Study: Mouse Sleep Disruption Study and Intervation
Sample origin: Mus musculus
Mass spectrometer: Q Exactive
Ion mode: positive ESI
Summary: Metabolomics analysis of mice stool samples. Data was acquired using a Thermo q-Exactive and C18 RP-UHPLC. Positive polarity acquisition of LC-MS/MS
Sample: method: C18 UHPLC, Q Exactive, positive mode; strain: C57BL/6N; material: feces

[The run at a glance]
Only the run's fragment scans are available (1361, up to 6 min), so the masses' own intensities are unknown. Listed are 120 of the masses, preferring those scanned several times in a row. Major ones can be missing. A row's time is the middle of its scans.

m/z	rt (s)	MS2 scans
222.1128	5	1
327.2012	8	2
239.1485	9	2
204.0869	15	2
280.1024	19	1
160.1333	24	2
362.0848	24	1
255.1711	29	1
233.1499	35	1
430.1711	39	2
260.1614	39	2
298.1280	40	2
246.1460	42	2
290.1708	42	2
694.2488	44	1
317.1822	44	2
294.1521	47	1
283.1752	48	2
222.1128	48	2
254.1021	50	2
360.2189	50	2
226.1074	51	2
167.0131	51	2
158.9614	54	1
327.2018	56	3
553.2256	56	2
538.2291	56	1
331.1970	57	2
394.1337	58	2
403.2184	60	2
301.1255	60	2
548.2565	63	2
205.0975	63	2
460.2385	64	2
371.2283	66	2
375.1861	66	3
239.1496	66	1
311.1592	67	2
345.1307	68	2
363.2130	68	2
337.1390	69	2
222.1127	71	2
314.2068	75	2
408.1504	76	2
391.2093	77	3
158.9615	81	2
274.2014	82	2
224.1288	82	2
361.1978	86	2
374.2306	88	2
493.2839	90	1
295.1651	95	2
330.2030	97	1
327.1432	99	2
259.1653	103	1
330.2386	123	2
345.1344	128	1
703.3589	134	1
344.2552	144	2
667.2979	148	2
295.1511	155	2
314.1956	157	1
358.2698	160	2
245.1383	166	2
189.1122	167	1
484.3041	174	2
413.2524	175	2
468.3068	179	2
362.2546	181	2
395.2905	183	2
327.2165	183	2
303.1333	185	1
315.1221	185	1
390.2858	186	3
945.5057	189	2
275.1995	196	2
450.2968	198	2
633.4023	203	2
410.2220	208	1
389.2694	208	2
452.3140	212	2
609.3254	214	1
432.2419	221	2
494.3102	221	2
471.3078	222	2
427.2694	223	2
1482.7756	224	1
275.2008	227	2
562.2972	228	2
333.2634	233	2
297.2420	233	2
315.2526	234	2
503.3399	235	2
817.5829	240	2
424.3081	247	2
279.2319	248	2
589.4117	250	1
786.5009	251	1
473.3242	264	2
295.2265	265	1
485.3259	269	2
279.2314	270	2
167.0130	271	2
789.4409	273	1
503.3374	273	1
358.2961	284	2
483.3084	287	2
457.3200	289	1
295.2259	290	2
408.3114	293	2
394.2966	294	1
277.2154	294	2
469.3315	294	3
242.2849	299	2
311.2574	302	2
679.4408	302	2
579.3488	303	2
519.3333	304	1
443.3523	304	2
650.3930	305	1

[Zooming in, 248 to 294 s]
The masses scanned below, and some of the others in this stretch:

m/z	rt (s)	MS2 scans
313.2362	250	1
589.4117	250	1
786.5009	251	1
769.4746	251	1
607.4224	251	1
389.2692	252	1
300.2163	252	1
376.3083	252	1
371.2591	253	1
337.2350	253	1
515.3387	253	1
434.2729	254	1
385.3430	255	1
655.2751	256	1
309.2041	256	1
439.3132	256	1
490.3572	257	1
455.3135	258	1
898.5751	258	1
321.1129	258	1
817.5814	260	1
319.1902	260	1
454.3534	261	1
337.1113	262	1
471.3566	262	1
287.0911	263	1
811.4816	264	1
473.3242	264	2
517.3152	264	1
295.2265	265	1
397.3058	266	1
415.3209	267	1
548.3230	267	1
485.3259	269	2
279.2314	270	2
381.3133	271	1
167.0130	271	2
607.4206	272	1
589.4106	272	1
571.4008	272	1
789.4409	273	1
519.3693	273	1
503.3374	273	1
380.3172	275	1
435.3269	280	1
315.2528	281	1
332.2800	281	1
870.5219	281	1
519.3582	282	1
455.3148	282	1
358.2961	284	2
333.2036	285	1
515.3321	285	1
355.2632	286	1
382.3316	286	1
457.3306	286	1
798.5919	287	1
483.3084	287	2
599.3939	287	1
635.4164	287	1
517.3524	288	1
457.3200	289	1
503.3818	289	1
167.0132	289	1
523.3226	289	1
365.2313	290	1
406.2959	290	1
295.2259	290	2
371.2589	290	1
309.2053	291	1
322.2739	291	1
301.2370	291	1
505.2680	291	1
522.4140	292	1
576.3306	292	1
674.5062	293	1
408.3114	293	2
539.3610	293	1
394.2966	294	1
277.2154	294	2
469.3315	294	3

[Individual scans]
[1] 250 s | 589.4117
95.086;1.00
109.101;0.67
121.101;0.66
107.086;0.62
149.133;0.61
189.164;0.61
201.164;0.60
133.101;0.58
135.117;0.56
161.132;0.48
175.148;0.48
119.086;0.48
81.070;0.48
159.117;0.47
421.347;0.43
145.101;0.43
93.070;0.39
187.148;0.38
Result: Low-mass fragments fit 161.132 C12H17+, 159.117 C12H15+, 149.133 C11H17+, 145.101 C11H13+, 135.117 C10H15+, 133.101 C10H13+, 121.101 C9H13+, 119.086 C9H11+, 109.101 C8H13+, 107.086 C8H11+, 95.086 C7H11+, 93.070 C7H9+, 81.070 C6H9+. No formula scored well. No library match.

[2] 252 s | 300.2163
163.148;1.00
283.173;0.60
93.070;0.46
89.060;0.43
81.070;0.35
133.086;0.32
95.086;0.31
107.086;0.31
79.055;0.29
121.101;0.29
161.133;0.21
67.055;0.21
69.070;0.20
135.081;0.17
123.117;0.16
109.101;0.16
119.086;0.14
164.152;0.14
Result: Likely formula C16H26O4 ([M+NH4]+, ion C16H30NO4+). (p = 0.99).
Assigned peaks:
- 163.148 C12H19+
- 161.133 C12H17+
- 135.081 C9H11O+
- 123.117 C9H15+
- 121.101 C9H13+
- 119.086 C9H11+
- 109.101 C8H13+
- 107.086 C8H11+
- 95.086 C7H11+
- 93.070 C7H9+
- 81.070 C6H9+
- 79.055 C6H7+
- 69.070 C5H9+
- 67.055 C5H7+

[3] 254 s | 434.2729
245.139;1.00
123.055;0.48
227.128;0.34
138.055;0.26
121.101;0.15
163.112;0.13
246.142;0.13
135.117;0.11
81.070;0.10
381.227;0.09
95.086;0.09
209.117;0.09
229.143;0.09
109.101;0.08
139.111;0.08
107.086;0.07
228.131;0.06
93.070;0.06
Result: Composition C21H40NO8+; not identified further. (p = 0.91).
Assigned peaks:
- 381.227 C21H33O6+
- 245.139 C12H21O5+
- 229.143 C12H21O4+
- 227.128 C12H19O4+
- 209.117 C12H17O3+
- 163.112 C11H15O+
- 139.111 C9H15O+
- 135.117 C10H15+
- 121.101 C9H13+
- 109.101 C8H13+
- 107.086 C8H11+
- 95.086 C7H11+
- 93.070 C7H9+
- 81.070 C6H9+

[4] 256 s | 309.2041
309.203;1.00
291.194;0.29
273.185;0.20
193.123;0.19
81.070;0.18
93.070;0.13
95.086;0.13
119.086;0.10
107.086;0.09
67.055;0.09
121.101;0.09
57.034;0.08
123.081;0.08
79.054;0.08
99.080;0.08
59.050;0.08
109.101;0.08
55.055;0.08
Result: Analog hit: FA 18:3;O2 | [M+H-H2O]+ | delta +15.9949 | +O. (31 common, 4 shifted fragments) That gives C18H29O4+. Suggests an extra oxygen (hydroxylated or oxidized form). Treat the relationship as a lead only.
Assigned peaks:
- 309.203 C18H29O4+ (precursor)
- 291.194 C18H27O3+
- 193.123 C12H17O2+
- 123.081 C8H11O+
- 121.101 C9H13+
- 119.086 C9H11+
- 109.101 C8H13+
- 107.086 C8H11+
- 99.080 C6H11O+
- 95.086 C7H11+
- 93.070 C7H9+
- 81.070 C6H9+
- 79.054 C6H7+
- 67.055 C5H7+
- 57.034 C3H5O+
- 55.055 C4H7+

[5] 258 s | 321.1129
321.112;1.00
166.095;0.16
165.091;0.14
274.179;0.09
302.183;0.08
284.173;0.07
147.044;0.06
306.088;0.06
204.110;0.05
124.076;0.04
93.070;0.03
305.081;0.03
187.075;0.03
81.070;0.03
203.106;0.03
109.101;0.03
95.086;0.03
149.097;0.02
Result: Low-mass fragments fit 149.097 C10H13O+, 109.101 C8H13+, 95.086 C7H11+, 93.070 C7H9+, 81.070 C6H9+. No formula scored well. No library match.

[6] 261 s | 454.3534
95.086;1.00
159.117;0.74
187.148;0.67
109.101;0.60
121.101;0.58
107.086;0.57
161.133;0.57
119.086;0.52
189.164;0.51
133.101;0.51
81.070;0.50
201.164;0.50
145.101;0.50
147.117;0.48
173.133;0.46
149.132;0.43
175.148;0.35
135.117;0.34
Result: Composition C26H48NO5+; not identified further. (p = 1.00).
Assigned peaks:
- 201.164 C15H21+
- 189.164 C14H21+
- 187.148 C14H19+
- 175.148 C13H19+
- 173.133 C13H17+
- 161.133 C12H17+
- 159.117 C12H15+
- 149.132 C11H17+
- 147.117 C11H15+
- 145.101 C11H13+
- 135.117 C10H15+
- 133.101 C10H13+
- 121.101 C9H13+
- 119.086 C9H11+
- 109.101 C8H13+
- 107.086 C8H11+
- 95.086 C7H11+
- 81.070 C6H9+

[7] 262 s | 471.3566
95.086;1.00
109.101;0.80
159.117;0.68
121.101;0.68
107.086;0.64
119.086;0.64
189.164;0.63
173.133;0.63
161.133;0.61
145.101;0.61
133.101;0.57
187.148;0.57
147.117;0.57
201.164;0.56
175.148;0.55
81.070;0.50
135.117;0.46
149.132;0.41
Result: Low-mass fragments fit 173.133 C13H17+, 161.133 C12H17+, 159.117 C12H15+, 149.132 C11H17+, 147.117 C11H15+, 145.101 C11H13+, 135.117 C10H15+, 133.101 C10H13+, 121.101 C9H13+, 119.086 C9H11+, 109.101 C8H13+, 107.086 C8H11+, 95.086 C7H11+, 81.070 C6H9+. Tentative formulas, best first: C29H47N2O3+, score 0.18. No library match.

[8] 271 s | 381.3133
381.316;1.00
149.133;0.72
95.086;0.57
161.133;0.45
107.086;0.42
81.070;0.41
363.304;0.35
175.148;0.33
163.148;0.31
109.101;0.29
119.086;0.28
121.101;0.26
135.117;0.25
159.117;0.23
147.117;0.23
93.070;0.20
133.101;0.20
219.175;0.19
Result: Composition C27H41O+; not identified further. (p = 0.99).
Assigned peaks:
- 381.316 C27H41O+ (precursor)
- 363.304 C27H39+
- 219.175 C15H23O+
- 175.148 C13H19+
- 163.148 C12H19+
- 161.133 C12H17+
- 159.117 C12H15+
- 149.133 C11H17+
- 147.117 C11H15+
- 135.117 C10H15+
- 133.101 C10H13+
- 121.101 C9H13+
- 119.086 C9H11+
- 109.101 C8H13+
- 107.086 C8H11+
- 95.086 C7H11+
- 93.070 C7H9+
- 81.070 C6H9+

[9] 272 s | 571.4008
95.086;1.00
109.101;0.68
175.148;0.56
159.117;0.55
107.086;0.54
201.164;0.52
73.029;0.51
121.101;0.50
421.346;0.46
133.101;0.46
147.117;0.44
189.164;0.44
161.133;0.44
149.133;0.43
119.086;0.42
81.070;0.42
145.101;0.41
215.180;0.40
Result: Composition C35H55O6+; not identified further. (p = 0.99).
Assigned peaks:
- 421.346 C30H45O+
- 215.180 C16H23+
- 201.164 C15H21+
- 189.164 C14H21+
- 175.148 C13H19+
- 161.133 C12H17+
- 159.117 C12H15+
- 149.133 C11H17+
- 147.117 C11H15+
- 145.101 C11H13+
- 133.101 C10H13+
- 121.101 C9H13+
- 119.086 C9H11+
- 109.101 C8H13+
- 107.086 C8H11+
- 95.086 C7H11+
- 81.070 C6H9+
- 73.029 C3H5O2+

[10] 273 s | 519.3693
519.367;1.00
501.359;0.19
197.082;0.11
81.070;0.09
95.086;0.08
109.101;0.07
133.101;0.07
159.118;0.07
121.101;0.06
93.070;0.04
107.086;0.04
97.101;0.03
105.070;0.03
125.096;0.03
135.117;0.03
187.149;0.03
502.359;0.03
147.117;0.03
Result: Level 4: C31H51O6+.
Assigned peaks:
- 519.367 C31H51O6+ (precursor)
- 501.359 C31H49O5+
- 197.082 C10H13O4+
- 187.149 C14H19+
- 159.118 C12H15+
- 147.117 C11H15+
- 135.117 C10H15+
- 133.101 C10H13+
- 125.096 C8H13O+
- 121.101 C9H13+
- 109.101 C8H13+
- 107.086 C8H11+
- 105.070 C8H9+
- 97.101 C7H13+
- 95.086 C7H11+
- 93.070 C7H9+
- 81.070 C6H9+

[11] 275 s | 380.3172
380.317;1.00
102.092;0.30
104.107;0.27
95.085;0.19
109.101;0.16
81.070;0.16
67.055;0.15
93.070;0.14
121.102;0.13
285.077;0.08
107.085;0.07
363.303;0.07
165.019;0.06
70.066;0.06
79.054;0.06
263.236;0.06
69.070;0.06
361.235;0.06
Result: Composition C23H42NO3+; not identified further. (p = 1.00).
Assigned peaks:
- 380.317 C23H42NO3+ (precursor)
- 121.102 C9H13+
- 109.101 C8H13+
- 107.085 C8H11+
- 104.107 C5H14NO+
- 102.092 C5H12NO+
- 95.085 C7H11+
- 93.070 C7H9+
- 81.070 C6H9+
- 79.054 C6H7+
- 70.066 C4H8N+
- 69.070 C5H9+
- 67.055 C5H7+

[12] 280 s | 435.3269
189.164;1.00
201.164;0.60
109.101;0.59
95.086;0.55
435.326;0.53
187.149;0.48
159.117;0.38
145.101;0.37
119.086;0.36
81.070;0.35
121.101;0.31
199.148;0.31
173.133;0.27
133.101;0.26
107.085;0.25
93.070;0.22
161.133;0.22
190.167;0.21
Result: Composition C30H43O2+; not identified further. (p = 1.00).
Assigned peaks:
- 435.326 C30H43O2+ (precursor)
- 201.164 C15H21+
- 199.148 C15H19+
- 189.164 C14H21+
- 187.149 C14H19+
- 173.133 C13H17+
- 161.133 C12H17+
- 159.117 C12H15+
- 145.101 C11H13+
- 133.101 C10H13+
- 121.101 C9H13+
- 119.086 C9H11+
- 109.101 C8H13+
- 107.085 C8H11+
- 95.086 C7H11+
- 93.070 C7H9+
- 81.070 C6H9+

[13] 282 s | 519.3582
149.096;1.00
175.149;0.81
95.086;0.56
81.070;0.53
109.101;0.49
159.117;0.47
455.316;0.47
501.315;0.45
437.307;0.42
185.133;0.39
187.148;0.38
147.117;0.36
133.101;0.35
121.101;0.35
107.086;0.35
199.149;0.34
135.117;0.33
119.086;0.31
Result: Low-mass fragments fit 159.117 C12H15+, 147.117 C11H15+, 135.117 C10H15+, 133.101 C10H13+, 121.101 C9H13+, 119.086 C9H11+, 109.101 C8H13+, 107.086 C8H11+, 95.086 C7H11+, 81.070 C6H9+. Tentative formulas, best first: C33H47N2O3+, score 0.15. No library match.

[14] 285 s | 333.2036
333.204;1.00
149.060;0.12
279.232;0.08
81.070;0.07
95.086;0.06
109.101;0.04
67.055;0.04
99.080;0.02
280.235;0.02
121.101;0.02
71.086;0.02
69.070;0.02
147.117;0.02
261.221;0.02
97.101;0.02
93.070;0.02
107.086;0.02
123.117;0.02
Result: Ion formula probably C18H30NaO4+. (p = 0.56).
Assigned peaks:
- 333.204 C18H30NaO4+ (precursor)
- 149.060 C9H9O2+
- 147.117 C11H15+
- 123.117 C9H15+
- 121.101 C9H13+
- 109.101 C8H13+
- 107.086 C8H11+
- 99.080 C6H11O+
- 97.101 C7H13+
- 95.086 C7H11+
- 93.070 C7H9+
- 81.070 C6H9+
- 71.086 C5H11+
- 69.070 C5H9+
- 67.055 C5H7+

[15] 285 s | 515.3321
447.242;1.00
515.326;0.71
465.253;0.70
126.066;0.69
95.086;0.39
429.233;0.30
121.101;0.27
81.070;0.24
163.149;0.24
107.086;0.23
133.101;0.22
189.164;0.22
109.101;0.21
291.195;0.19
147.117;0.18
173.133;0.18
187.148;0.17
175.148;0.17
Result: Low-mass fragments fit 173.133 C13H17+, 163.149 C12H19+, 147.117 C11H15+, 133.101 C10H13+, 121.101 C9H13+, 109.101 C8H13+, 107.086 C8H11+, 95.086 C7H11+, 81.070 C6H9+. No formula scored well. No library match.

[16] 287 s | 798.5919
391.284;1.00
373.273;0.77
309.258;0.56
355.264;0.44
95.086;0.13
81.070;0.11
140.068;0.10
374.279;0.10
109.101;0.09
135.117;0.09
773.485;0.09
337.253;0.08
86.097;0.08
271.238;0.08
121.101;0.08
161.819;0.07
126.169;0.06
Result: [2M+NH4]+ of C24H38O4; a weak lead is 12-Ketolithocholic acid, CC(CCC(=O)O)C1CCC2C3CCC4CC(O)CCC4(C)C3CC(=O)C12C or something close to it. Another ion of the same compound would help confirm this. (p = 0.62).
Assigned peaks:
- 391.284 C24H39O4+
- 373.273 C24H37O3+
- 355.264 C24H35O2+
- 337.253 C24H33O+
- 309.258 C23H33+
- 135.117 C10H15+
- 121.101 C9H13+
- 109.101 C8H13+
- 95.086 C7H11+
- 86.097 C5H12N+
- 81.070 C6H9+

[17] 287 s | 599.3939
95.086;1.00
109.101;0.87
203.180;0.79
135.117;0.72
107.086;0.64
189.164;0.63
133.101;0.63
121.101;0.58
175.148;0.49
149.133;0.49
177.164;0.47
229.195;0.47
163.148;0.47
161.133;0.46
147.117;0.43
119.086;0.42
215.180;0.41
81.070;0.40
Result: [M+H-2H2O]+ of C36H58O9; a weak lead is soyasapogenol B 3-O-beta-glucuronide, CC1(C)CC(O)C2(C)CCC3(C)C(=CCC4C5(C)CCC(OC6OC(C(=O)O)C(O)C(O)C6O)C(C)(CO)C5CCC43C)C2C1 or something close to it. (p = 0.50).
Candidates for C36H58O9 [M+H-2H2O]+, with the chance of each:
- soyasapogenol B 3-O-beta-glucuronide, CC1(C)CC(O)C2(C)CCC3(C)C(=CCC4C5(C)CCC(OC6OC(C(=O)O)C(O)C(O)C6O)C(C)(CO)C5CCC43C)C2C1 (0.24)
- something else (0.76)
Assigned peaks:
- 229.195 C17H25+
- 215.180 C16H23+
- 203.180 C15H23+
- 189.164 C14H21+
- 177.164 C13H21+
- 175.148 C13H19+
- 163.148 C12H19+
- 161.133 C12H17+
- 149.133 C11H17+
- 147.117 C11H15+
- 135.117 C10H15+
- 133.101 C10H13+
- 121.101 C9H13+
- 119.086 C9H11+
- 109.101 C8H13+
- 107.086 C8H11+
- 95.086 C7H11+
- 81.070 C6H9+

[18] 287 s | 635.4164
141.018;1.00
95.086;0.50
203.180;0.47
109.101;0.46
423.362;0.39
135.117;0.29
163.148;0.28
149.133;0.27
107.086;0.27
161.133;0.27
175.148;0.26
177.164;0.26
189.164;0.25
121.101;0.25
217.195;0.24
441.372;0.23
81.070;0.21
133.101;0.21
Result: Elutes with scan 17, and together they fit one molecule, C36H58O9, as [M+H-2H2O]+ there and [M+H]+ here. That would make the ion C36H59O9+.
Candidates for C36H58O9 [M+H]+, with the chance of each:
- soyasapogenol B 3-O-beta-glucuronide, CC1(C)CC(O)C2(C)CCC3(C)C(=CCC4C5(C)CCC(OC6OC(C(=O)O)C(O)C(O)C6O)C(C)(CO)C5CCC43C)C2C1 (0.17)
- something else (0.83)
Assigned peaks:
- 441.372 C30H49O2+
- 423.362 C30H47O+
- 217.195 C16H25+
- 203.180 C15H23+
- 189.164 C14H21+
- 177.164 C13H21+
- 175.148 C13H19+
- 163.148 C12H19+
- 161.133 C12H17+
- 149.133 C11H17+
- 141.018 C6H5O4+
- 135.117 C10H15+
- 133.101 C10H13+
- 121.101 C9H13+
- 109.101 C8H13+
- 107.086 C8H11+
- 95.086 C7H11+
- 81.070 C6H9+

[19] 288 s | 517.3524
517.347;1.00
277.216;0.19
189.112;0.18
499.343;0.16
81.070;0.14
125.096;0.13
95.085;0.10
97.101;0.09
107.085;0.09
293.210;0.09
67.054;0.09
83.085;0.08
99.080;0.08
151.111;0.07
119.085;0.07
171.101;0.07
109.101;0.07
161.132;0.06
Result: Ion formula probably C29H50NaO6+. A better scan would help confirm this. (p = 0.70).
Assigned peaks:
- 517.347 C29H50NaO6+ (precursor)
- 293.210 C16H30NaO3+
- 277.216 C18H29O2+
- 189.112 C9H17O4+
- 171.101 C9H15O3+
- 161.132 C12H17+
- 151.111 C10H15O+
- 125.096 C8H13O+
- 119.085 C9H11+
- 109.101 C8H13+
- 107.085 C8H11+
- 99.080 C6H11O+
- 97.101 C7H13+
- 95.085 C7H11+
- 83.085 C6H11+
- 81.070 C6H9+
- 67.054 C5H7+

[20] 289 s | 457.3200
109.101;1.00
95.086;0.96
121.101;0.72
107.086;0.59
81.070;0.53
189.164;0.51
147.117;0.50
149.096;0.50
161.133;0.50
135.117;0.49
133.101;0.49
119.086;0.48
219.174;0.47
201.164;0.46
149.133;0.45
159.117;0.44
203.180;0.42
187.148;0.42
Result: Low-mass fragments fit 161.133 C12H17+, 159.117 C12H15+, 149.133 C11H17+, 147.117 C11H15+, 135.117 C10H15+, 133.101 C10H13+, 121.101 C9H13+, 119.086 C9H11+, 109.101 C8H13+, 107.086 C8H11+, 95.086 C7H11+, 81.070 C6H9+. Tentative formulas, best first: C31H41N2O+, score 0.10. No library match.

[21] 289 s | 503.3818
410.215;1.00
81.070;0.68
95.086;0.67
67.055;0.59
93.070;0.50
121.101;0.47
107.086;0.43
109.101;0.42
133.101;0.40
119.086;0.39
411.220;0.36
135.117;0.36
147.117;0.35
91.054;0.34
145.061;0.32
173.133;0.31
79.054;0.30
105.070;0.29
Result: Low-mass fragments fit 173.133 C13H17+, 147.117 C11H15+, 135.117 C10H15+, 133.101 C10H13+, 121.101 C9H13+, 119.086 C9H11+, 109.101 C8H13+, 107.086 C8H11+, 105.070 C8H9+, 95.086 C7H11+, 93.070 C7H9+, 91.054 C7H7+, 81.070 C6H9+, 79.054 C6H7+, 67.055 C5H7+. Often a marker: 91.054 (benzyl or tropylium); isomers are possible. No formula scored well. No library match.

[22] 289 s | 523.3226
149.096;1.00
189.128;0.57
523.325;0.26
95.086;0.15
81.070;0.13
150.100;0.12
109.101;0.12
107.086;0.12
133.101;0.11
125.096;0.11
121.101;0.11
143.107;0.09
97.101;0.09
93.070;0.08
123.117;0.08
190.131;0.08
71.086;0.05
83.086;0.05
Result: Likely formula C27H48O8 ([M+Na]+, ion C27H48NaO8+). A better scan would help confirm this. (p = 0.70).
Assigned peaks:
- 523.325 C27H48NaO8+ (precursor)
- 189.128 C13H17O+
- 149.096 C10H13O+
- 143.107 C8H15O2+
- 133.101 C10H13+
- 125.096 C8H13O+
- 123.117 C9H15+
- 121.101 C9H13+
- 109.101 C8H13+
- 107.086 C8H11+
- 97.101 C7H13+
- 95.086 C7H11+
- 93.070 C7H9+
- 83.086 C6H11+
- 81.070 C6H9+
- 71.086 C5H11+

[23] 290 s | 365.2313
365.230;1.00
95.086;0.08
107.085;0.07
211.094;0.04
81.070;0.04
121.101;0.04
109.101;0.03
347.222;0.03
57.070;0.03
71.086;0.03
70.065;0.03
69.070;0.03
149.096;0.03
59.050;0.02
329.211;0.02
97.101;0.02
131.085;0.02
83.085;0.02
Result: Neutral losses: H2O to 347.222, 2 H2O to 329.211. Low-mass fragments fit 121.101 C9H13+, 109.101 C8H13+, 107.085 C8H11+, 97.101 C7H13+, 95.086 C7H11+, 83.085 C6H11+, 81.070 C6H9+, 71.086 C5H11+, 70.065 C4H8N+, 69.070 C5H9+, 59.050 C3H7O+, 57.070 C4H9+. Often a marker: 70.065 (proline immonium); isomers are possible. No formula scored well. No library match.

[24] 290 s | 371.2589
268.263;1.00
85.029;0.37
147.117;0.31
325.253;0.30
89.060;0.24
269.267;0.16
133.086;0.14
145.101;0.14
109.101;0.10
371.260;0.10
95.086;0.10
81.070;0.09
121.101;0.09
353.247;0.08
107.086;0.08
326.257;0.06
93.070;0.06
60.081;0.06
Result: Composition C24H35O3+; not identified further. A better scan would help confirm this. (p = 0.96).
Candidates for C24H36O4 [M+H-H2O]+, with the chance of each:
- 3,12-Diketocholanic acid, CC(CCC(=O)O)C1CCC2C3CCC4CC(=O)CCC4(C)C3CC(=O)C12C (0.15)
- something else (0.85)
Assigned peaks:
- 371.260 C24H35O3+ (precursor)
- 353.247 C24H33O2+
- 325.253 C23H33O+
- 147.117 C11H15+
- 145.101 C11H13+
- 121.101 C9H13+
- 109.101 C8H13+
- 107.086 C8H11+
- 95.086 C7H11+
- 93.070 C7H9+
- 85.029 C4H5O2+
- 81.070 C6H9+

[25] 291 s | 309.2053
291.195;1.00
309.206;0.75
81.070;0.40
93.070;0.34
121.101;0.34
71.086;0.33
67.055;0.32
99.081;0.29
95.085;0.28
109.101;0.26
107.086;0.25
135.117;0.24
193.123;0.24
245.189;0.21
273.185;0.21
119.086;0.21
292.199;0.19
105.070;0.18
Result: Tentatively the lipid FA 18:4;O2 (C18H28O4, [M+H]+). (p = 0.56).
Assigned peaks:
- 309.206 C18H29O4+ (precursor)
- 291.195 C18H27O3+
- 273.185 C18H25O2+
- 245.189 C17H25O+
- 193.123 C12H17O2+
- 135.117 C10H15+
- 121.101 C9H13+
- 119.086 C9H11+
- 109.101 C8H13+
- 107.086 C8H11+
- 105.070 C8H9+
- 99.081 C6H11O+
- 95.085 C7H11+
- 93.070 C7H9+
- 81.070 C6H9+
- 71.086 C5H11+
- 67.055 C5H7+

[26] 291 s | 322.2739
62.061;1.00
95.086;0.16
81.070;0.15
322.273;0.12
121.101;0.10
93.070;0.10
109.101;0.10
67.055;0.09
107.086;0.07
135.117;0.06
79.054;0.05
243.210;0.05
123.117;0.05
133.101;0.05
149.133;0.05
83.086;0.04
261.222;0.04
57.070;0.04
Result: Tentatively the lipid NAE 18:3 (C20H35NO2, [M+H]+). (p = 0.97).
Assigned peaks:
- 322.273 C20H36NO2+ (precursor)
- 261.222 C18H29O+
- 243.210 C18H27+
- 149.133 C11H17+
- 135.117 C10H15+
- 133.101 C10H13+
- 123.117 C9H15+
- 121.101 C9H13+
- 109.101 C8H13+
- 107.086 C8H11+
- 95.086 C7H11+
- 93.070 C7H9+
- 83.086 C6H11+
- 81.070 C6H9+
- 79.054 C6H7+
- 67.055 C5H7+
- 62.061 C2H8NO+
- 57.070 C4H9+

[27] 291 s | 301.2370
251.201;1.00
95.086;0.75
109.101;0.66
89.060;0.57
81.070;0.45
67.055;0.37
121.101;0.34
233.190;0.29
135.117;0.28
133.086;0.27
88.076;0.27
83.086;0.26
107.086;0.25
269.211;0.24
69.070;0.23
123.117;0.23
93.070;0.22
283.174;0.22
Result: Neutral losses: CH4O to 269.211. Low-mass fragments fit 123.117 C9H15+, 109.101 C8H13+, 95.086 C7H11+, 93.070 C7H9+, 89.060 C4H9O2+, 88.076 C4H10NO+, 83.086 C6H11+, 81.070 C6H9+, 69.070 C5H9+, 67.055 C5H7+. Often a marker: 89.060 (polyethylene glycol unit); isomers are possible. No formula scored well. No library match.

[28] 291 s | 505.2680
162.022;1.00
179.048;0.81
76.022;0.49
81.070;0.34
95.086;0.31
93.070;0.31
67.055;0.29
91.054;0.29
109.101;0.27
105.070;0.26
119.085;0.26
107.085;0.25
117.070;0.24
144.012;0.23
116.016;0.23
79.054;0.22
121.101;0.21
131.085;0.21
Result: Low-mass fragments fit 131.085 C10H11+, 121.101 C9H13+, 119.085 C9H11+, 117.070 C9H9+, 109.101 C8H13+, 107.085 C8H11+, 105.070 C8H9+, 95.086 C7H11+, 93.070 C7H9+, 91.054 C7H7+, 81.070 C6H9+, 79.054 C6H7+, 67.055 C5H7+. Often a marker: 91.054 (benzyl or tropylium); isomers are possible. No formula scored well. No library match.

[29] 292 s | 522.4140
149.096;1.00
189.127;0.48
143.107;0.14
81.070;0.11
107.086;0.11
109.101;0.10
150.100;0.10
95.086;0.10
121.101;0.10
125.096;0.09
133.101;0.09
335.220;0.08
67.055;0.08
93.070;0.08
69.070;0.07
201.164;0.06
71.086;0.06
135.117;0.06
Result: Low-mass fragments fit 135.117 C10H15+, 133.101 C10H13+, 121.101 C9H13+, 109.101 C8H13+, 107.086 C8H11+, 95.086 C7H11+, 93.070 C7H9+, 81.070 C6H9+, 71.086 C5H11+, 69.070 C5H9+, 67.055 C5H7+. No formula scored well. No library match.

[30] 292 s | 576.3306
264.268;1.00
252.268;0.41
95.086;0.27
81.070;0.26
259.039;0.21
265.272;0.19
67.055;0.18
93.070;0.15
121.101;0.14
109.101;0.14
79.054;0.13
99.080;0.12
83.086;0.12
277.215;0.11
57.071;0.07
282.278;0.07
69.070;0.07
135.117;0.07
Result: Low-mass fragments fit 135.117 C10H15+, 121.101 C9H13+, 109.101 C8H13+, 95.086 C7H11+, 93.070 C7H9+, 83.086 C6H11+, 81.070 C6H9+, 79.054 C6H7+, 69.070 C5H9+, 67.055 C5H7+, 57.071 C4H9+. Tentative formulas, best first: C28H51NO9P+, score 0.26; C35H46NO6+, score 0.10. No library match.

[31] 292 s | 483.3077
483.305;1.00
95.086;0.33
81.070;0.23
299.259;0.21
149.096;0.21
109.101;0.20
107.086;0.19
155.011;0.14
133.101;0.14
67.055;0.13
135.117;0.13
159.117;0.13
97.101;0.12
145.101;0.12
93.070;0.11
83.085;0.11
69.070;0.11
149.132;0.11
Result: Low-mass fragments fit 159.117 C12H15+, 149.132 C11H17+, 145.101 C11H13+, 135.117 C10H15+, 133.101 C10H13+, 109.101 C8H13+, 107.086 C8H11+, 97.101 C7H13+, 95.086 C7H11+, 93.070 C7H9+, 83.085 C6H11+, 81.070 C6H9+, 69.070 C5H9+, 67.055 C5H7+. Tentative formulas, best first: C23H48O8P+, score 0.43; C25H43N2O7+, score 0.14. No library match.

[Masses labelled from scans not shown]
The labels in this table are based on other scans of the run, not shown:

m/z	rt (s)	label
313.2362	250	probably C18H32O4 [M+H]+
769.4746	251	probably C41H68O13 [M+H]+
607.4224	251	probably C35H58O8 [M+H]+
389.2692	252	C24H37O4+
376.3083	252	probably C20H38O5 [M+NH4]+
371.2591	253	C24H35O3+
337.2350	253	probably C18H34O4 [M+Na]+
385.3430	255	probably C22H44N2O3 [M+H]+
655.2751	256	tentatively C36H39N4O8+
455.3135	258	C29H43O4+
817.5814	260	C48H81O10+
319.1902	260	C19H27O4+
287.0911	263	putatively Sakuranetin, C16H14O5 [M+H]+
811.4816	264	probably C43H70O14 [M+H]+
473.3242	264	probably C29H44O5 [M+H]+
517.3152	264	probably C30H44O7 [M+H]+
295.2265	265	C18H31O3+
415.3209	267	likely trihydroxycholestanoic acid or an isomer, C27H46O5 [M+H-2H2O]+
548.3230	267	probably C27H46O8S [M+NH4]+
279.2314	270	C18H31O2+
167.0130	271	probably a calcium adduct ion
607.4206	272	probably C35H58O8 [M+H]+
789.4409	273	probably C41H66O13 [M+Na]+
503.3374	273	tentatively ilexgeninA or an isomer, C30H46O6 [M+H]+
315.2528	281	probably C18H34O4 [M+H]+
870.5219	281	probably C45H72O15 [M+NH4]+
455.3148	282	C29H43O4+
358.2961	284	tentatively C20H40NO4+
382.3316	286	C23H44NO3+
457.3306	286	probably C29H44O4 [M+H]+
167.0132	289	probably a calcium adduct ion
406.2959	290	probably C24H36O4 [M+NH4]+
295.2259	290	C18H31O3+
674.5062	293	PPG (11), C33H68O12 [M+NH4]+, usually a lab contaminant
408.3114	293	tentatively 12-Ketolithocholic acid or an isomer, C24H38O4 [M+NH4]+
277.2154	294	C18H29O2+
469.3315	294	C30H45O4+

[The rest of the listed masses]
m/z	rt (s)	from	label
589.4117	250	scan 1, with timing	probably [M+H-H2O]+ of the molecule that gives 607.4224 (C35H58O8)
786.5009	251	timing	probably [M+NH4]+ of the molecule that gives 769.4746 (C41H68O13)
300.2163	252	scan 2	probably C16H26O4 [M+NH4]+
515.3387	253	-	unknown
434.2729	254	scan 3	C21H40NO8+
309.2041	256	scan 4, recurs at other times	C18H29O4+ (perhaps background, or a peak's tail)
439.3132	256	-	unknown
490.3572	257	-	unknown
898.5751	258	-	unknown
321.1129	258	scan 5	unknown
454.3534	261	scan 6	C26H48NO5+
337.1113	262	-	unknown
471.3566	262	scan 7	unknown
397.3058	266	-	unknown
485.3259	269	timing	probably [M+H-H2O]+ of the molecule that gives 503.3374 (tentatively ilexgeninA or an isomer)
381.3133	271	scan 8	C27H41O+
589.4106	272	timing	probably [M+H-H2O]+ of the molecule that gives 607.4206 (C35H58O8)
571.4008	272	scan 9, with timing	probably [M+H-2H2O]+ of the molecule that gives 607.4206 (C35H58O8)
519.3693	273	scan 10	C31H51O6+
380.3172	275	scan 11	C23H42NO3+
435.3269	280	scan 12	C30H43O2+
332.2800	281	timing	probably [M+NH4]+ of the molecule that gives 315.2528 (C18H34O4)
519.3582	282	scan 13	unknown
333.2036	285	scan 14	tentatively C18H30NaO4+
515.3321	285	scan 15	unknown
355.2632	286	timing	probably [M+H-2H2O]+ of the molecule that gives 798.5919 (tentatively 12-Ketolithocholic acid or an isomer)
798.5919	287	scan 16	tentatively 12-Ketolithocholic acid or an isomer, C24H38O4 [2M+NH4]+
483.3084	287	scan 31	unknown
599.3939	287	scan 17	tentatively soyasapogenol B 3-O-beta-glucuronide or an isomer, C36H58O9 [M+H-2H2O]+
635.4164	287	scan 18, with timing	probably [M+H]+ of the molecule that gives 599.3939 (tentatively soyasapogenol B 3-O-beta-glucuronide or an isomer)
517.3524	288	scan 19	tentatively C29H50NaO6+
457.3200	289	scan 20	unknown
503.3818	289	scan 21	unknown
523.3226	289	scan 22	probably C27H48O8 [M+Na]+
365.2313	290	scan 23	unknown
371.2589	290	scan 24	probably C24H35O3+
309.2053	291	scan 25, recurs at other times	tentatively FA 18:4;O2, C18H28O4 [M+H]+ (perhaps background, or a peak's tail)
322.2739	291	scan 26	tentatively NAE 18:3, C20H35NO2 [M+H]+
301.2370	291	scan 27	unknown
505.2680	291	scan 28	unknown
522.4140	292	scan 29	unknown
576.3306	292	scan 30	unknown
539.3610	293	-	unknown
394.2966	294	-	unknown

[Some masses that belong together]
- At 251 s, 2 masses probably come from one molecule, C41H68O13: 769.4746 [M+H]+ and 786.5009 [M+NH4]+.
- At 251 s, 2 masses probably come from one molecule, C35H58O8: 607.4224 [M+H]+ and 589.4117 [M+H-H2O]+.
- At 272 s, 3 masses probably come from one molecule, C35H58O8: 607.4206 [M+H]+, 589.4106 [M+H-H2O]+ and 571.4008 [M+H-2H2O]+.
- At 273 s, 2 masses probably come from one molecule, tentatively ilexgeninA or an isomer (C30H46O6): 503.3374 [M+H]+ and 485.3259 [M+H-H2O]+.
- At 281 s, 2 masses probably come from one molecule, C18H34O4: 315.2528 [M+H]+ and 332.2800 [M+NH4]+.
- At 287 s, 2 masses probably come from one molecule, tentatively 12-Ketolithocholic acid or an isomer (C24H38O4): 798.5919 [2M+NH4]+ and 355.2632 [M+H-2H2O]+.
- At 287 s, 2 masses probably come from one molecule, tentatively soyasapogenol B 3-O-beta-glucuronide or an isomer (C36H58O9): 599.3939 [M+H-2H2O]+ and 635.4164 [M+H]+.